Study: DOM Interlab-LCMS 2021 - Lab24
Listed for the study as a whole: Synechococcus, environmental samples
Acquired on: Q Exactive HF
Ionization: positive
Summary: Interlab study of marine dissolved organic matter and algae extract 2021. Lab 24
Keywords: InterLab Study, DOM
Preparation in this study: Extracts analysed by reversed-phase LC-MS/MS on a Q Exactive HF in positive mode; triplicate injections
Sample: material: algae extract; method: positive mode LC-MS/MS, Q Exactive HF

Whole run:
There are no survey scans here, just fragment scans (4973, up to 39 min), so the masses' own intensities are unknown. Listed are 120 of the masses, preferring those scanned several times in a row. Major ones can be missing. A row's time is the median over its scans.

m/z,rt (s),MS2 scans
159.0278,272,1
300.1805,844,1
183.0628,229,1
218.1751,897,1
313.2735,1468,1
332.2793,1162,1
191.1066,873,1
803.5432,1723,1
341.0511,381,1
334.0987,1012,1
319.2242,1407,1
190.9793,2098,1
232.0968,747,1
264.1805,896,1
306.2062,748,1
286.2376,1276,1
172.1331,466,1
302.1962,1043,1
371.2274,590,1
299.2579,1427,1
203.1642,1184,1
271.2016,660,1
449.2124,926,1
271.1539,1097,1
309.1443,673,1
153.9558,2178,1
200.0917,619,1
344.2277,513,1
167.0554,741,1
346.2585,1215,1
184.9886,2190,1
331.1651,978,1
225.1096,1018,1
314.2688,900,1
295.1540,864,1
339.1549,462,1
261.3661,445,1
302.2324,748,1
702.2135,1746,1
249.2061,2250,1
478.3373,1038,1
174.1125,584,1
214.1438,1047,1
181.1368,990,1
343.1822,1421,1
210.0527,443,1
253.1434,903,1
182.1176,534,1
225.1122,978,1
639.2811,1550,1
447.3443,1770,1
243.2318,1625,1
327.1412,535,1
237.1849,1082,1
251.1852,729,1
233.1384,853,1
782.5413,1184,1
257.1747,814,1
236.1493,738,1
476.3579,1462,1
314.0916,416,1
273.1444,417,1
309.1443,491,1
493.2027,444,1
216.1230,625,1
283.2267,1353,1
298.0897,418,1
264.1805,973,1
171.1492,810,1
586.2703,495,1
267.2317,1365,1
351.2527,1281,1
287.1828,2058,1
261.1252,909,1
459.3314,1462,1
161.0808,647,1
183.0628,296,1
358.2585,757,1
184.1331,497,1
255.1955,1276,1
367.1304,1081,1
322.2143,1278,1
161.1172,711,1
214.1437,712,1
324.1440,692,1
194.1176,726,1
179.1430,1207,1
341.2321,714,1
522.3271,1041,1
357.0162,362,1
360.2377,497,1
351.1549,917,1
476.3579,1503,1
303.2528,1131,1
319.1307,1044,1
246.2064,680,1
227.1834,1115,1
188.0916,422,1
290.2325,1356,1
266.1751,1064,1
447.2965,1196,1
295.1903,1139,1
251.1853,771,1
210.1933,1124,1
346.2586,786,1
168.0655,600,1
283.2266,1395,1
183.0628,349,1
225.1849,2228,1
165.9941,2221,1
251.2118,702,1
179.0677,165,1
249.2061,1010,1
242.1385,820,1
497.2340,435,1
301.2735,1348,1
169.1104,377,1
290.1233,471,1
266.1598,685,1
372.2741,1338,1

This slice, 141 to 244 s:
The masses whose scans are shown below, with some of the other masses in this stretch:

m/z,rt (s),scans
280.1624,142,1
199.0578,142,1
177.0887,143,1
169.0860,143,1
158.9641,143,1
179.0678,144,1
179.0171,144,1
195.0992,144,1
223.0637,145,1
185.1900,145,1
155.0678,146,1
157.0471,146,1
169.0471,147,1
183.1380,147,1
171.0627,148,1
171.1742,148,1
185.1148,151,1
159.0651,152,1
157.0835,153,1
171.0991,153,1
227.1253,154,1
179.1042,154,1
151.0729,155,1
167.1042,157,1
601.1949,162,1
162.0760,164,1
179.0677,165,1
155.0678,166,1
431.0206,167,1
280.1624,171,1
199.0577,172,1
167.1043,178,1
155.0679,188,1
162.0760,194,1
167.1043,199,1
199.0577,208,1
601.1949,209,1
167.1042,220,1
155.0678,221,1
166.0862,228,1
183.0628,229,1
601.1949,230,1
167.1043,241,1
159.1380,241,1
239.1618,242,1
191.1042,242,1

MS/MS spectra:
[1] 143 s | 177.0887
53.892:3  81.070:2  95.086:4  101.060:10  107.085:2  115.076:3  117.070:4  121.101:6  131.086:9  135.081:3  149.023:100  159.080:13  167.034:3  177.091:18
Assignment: Ion formula C9H14NaO2+; adduct and structure open. This ion alone may not settle the call. Some main peaks are unassigned, so the spectrum may be mixed.

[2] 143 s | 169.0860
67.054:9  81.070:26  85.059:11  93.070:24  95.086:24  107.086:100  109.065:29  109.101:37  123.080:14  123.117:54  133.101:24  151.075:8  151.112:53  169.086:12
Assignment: Ion C9H13O3+, likely [M+H]+ of C9H12O3; structure open. Confidence 0.76.
Peaks:
- 67.054 C5H7+
- 81.070 C6H9+
- 93.070 C7H9+
- 95.086 C7H11+
- 107.086 C8H11+
- 109.065 C7H9O+
- 123.080 C8H11O+
- 151.075 C9H11O2+
- 169.086 C9H13O3+ (precursor)

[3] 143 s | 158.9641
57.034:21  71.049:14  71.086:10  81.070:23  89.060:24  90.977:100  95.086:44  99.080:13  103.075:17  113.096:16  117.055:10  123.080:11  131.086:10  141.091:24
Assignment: Not annotated.

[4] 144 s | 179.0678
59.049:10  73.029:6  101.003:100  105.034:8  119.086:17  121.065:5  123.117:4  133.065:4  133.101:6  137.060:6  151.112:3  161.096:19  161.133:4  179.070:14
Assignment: Ion formula C8H12NaO3+; adduct and structure open. This ion alone may not settle the call. Some main peaks are unassigned, so the spectrum may be mixed.

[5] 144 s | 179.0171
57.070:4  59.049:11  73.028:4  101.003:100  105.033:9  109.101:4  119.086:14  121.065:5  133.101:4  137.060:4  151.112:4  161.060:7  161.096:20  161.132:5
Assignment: Unassigned.

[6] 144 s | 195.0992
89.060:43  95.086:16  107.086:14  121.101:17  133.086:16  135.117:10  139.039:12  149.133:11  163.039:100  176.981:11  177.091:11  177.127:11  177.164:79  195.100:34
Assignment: Ion formula C9H16NaO3+; adduct and structure open. This ion alone may not settle the call. Some main peaks are unassigned, so the spectrum may be mixed.

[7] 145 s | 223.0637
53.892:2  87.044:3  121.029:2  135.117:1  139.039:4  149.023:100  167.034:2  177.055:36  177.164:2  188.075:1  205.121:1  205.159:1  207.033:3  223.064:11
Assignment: Reads as calcium adduct ion (CaC10H15O3+). Confidence 0.57.

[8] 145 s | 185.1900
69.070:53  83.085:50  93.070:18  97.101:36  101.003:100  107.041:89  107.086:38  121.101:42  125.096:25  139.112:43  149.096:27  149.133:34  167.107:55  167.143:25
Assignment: Ion C12H25O+, likely [M+H]+ of C12H24O; structure open.

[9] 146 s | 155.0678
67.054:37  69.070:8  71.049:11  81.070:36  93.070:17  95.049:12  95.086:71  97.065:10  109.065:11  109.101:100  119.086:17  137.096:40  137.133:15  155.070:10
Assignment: Tentative composition C6H12NaO3+. Some main peaks are unassigned, so the spectrum may be mixed.

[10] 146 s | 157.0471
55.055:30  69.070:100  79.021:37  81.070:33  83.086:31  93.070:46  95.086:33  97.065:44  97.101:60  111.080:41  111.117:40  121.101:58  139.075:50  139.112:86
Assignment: Tentative composition C5H10NaO4+. Some main peaks are unassigned, so the spectrum may be mixed.

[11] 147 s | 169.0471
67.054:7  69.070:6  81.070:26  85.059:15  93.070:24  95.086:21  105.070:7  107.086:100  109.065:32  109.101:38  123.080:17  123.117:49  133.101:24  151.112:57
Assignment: Tentative composition C6H10NaO4+. A better scan would help confirm this. Some main peaks are unassigned, so the spectrum may be mixed.

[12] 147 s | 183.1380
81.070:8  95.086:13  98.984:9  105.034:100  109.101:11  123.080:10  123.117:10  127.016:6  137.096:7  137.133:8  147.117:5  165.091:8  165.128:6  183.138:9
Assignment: Ion C11H19O2+, likely [M+H]+ of C11H18O2; structure open. Some main peaks are unassigned, so the spectrum may be mixed.

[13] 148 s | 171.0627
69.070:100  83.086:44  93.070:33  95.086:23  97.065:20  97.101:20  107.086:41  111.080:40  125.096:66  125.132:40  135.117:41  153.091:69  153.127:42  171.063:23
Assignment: Ion C6H12NaO4+, likely [M+Na]+ of C6H12O4; structure open. Some main peaks are unassigned, so the spectrum may be mixed.

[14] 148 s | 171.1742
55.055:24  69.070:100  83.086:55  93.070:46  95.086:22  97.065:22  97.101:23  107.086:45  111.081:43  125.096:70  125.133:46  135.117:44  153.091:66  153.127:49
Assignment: Ion C11H23O+, likely [M+H]+ of C11H22O; structure open.

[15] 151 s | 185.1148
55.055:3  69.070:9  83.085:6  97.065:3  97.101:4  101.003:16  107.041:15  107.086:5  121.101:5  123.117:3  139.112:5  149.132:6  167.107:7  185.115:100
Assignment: Tentative composition C8H18NaO3+.

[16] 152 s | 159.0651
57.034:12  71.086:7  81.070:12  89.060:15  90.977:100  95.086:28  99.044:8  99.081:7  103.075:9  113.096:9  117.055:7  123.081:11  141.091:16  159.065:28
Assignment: Ion C7H11O4+, likely [M+H]+ of C7H10O4; structure open. Some main peaks are unassigned, so the spectrum may be mixed.

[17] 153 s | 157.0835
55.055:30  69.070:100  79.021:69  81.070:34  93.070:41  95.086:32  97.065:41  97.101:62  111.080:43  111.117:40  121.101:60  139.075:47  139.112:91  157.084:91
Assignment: Ion C6H14NaO3+, likely [M+Na]+ of C6H14O3; structure open.

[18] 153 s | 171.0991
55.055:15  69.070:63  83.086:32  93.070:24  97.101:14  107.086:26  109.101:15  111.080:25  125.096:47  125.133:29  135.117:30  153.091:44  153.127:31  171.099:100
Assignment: Not annotated.

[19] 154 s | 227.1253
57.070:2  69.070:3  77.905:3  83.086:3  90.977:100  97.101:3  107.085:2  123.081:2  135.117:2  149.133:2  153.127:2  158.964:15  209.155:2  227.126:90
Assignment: Ion formula C10H20NaO4+; adduct and structure open. This ion alone may not settle the call. Some main peaks are unassigned, so the spectrum may be mixed.

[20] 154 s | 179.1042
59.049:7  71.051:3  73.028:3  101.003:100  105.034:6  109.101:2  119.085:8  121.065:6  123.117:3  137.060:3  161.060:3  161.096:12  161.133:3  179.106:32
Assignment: Ion formula C9H16NaO2+; adduct and structure open. This ion alone may not settle the call. Some main peaks are unassigned, so the spectrum may be mixed.

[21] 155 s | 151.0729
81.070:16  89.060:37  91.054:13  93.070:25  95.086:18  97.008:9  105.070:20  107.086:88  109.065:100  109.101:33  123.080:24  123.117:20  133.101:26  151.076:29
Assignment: Ion C9H11O2+, likely [M+H]+ of C9H10O2; structure open. Confidence 0.78.
Peaks:
- 81.070 C6H9+
- 91.054 C7H7+
- 93.070 C7H9+
- 95.086 C7H11+
- 105.070 C8H9+
- 107.086 C8H11+
- 109.065 C7H9O+
- 123.080 C8H11O+
- 151.076 C9H11O2+ (precursor)

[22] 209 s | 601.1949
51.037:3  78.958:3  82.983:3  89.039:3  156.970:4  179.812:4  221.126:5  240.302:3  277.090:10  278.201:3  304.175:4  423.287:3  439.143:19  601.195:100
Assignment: Ion C21H38NaO18+, likely [M+Na]+ of C21H38O18; structure open.

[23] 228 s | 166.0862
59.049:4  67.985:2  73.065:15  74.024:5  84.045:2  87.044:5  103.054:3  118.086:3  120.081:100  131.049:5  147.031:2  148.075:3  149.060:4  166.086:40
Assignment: Tentatively Phenylalanine, NC(Cc1ccccc1)C(=O)O or a related isomer (C9H11NO2, [M+H]+). Confidence 0.57. Likely class: Carboxylic acids and derivatives.
Ranked candidates for C9H11NO2 [M+H]+:
- Phenylalanine, NC(Cc1ccccc1)C(=O)O, p=0.45
- other, p=0.55
Peaks:
- 59.049 C3H7O+
- 73.065 C4H9O+
- 74.024 C2H4NO2+
- 87.044 C4H7O2+
- 120.081 C8H10N+
- 131.049 C9H7O+
- 149.060 C9H9O2+
- 166.086 C9H12NO2+ (precursor)

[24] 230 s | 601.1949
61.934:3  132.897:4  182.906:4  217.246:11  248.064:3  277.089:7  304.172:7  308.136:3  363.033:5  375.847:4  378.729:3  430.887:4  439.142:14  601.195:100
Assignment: Ion C21H38NaO18+, likely [M+Na]+ of C21H38O18; structure open.

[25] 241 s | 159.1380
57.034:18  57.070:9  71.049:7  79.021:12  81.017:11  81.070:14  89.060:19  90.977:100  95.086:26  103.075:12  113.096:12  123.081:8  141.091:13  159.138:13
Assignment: Ion C9H19O2+, likely [M+H]+ of C9H18O2; structure open.

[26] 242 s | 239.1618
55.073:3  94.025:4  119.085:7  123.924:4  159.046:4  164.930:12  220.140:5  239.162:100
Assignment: Tentative composition C12H24NaO3+. This ion alone may not settle the call.

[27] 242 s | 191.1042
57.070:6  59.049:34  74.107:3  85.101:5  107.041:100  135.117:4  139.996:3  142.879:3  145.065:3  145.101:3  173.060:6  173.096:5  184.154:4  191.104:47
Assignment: Tentative composition C10H16NaO2+. A better scan would help confirm this.

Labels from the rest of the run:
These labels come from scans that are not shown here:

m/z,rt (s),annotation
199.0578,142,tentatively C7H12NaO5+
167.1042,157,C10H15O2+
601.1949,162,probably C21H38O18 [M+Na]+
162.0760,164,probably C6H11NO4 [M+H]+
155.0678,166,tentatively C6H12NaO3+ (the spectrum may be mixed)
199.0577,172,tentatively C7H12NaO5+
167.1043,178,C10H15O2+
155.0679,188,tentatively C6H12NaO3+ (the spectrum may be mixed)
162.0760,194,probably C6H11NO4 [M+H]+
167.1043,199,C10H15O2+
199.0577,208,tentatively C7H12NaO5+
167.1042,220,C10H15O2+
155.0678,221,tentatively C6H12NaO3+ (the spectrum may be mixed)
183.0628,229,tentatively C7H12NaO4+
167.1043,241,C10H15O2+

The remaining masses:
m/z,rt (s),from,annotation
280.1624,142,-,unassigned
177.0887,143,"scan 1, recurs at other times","probably C9H14NaO2+ (the spectrum may be mixed) (perhaps background, or a peak's tail)"
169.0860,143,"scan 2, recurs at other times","probably C9H12O3 [M+H]+ (perhaps background, or a peak's tail)"
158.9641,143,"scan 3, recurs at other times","unassigned (perhaps background, or a peak's tail)"
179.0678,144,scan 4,probably C8H12NaO3+ (the spectrum may be mixed)
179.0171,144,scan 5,unassigned
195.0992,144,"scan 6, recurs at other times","probably C9H16NaO3+ (the spectrum may be mixed) (perhaps background, or a peak's tail)"
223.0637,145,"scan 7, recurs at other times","probably a calcium adduct ion (perhaps background, or a peak's tail)"
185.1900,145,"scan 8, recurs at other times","probably C12H24O [M+H]+ (perhaps background, or a peak's tail)"
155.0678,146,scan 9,tentatively C6H12NaO3+ (the spectrum may be mixed)
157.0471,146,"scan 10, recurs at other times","tentatively C5H10NaO4+ (the spectrum may be mixed) (perhaps background, or a peak's tail)"
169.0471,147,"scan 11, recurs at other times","tentatively C6H10NaO4+ (the spectrum may be mixed) (perhaps background, or a peak's tail)"
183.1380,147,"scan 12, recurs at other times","probably C11H18O2 [M+H]+ (the spectrum may be mixed) (perhaps background, or a peak's tail)"
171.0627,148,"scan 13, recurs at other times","probably C6H12O4 [M+Na]+ (the spectrum may be mixed) (perhaps background, or a peak's tail)"
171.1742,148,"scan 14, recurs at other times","probably C11H22O [M+H]+ (perhaps background, or a peak's tail)"
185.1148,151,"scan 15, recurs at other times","tentatively C8H18NaO3+ (perhaps background, or a peak's tail)"
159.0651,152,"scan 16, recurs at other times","probably C7H10O4 [M+H]+ (the spectrum may be mixed) (perhaps background, or a peak's tail)"
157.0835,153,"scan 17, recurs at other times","probably C6H14O3 [M+Na]+ (perhaps background, or a peak's tail)"
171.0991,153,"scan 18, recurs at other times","unassigned (perhaps background, or a peak's tail)"
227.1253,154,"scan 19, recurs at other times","probably C10H20NaO4+ (the spectrum may be mixed) (perhaps background, or a peak's tail)"
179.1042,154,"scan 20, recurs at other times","probably C9H16NaO2+ (the spectrum may be mixed) (perhaps background, or a peak's tail)"
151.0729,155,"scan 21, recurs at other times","probably C9H10O2 [M+H]+ (perhaps background, or a peak's tail)"
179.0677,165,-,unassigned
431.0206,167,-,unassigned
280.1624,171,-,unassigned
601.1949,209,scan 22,probably C21H38O18 [M+Na]+
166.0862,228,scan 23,"tentatively Phenylalanine or an isomer, C9H11NO2 [M+H]+"
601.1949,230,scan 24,probably C21H38O18 [M+Na]+
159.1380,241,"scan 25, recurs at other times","probably C9H18O2 [M+H]+ (perhaps background, or a peak's tail)"
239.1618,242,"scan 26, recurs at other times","tentatively C12H24NaO3+ (perhaps background, or a peak's tail)"
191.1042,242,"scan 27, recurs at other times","tentatively C10H16NaO2+ (perhaps background, or a peak's tail)"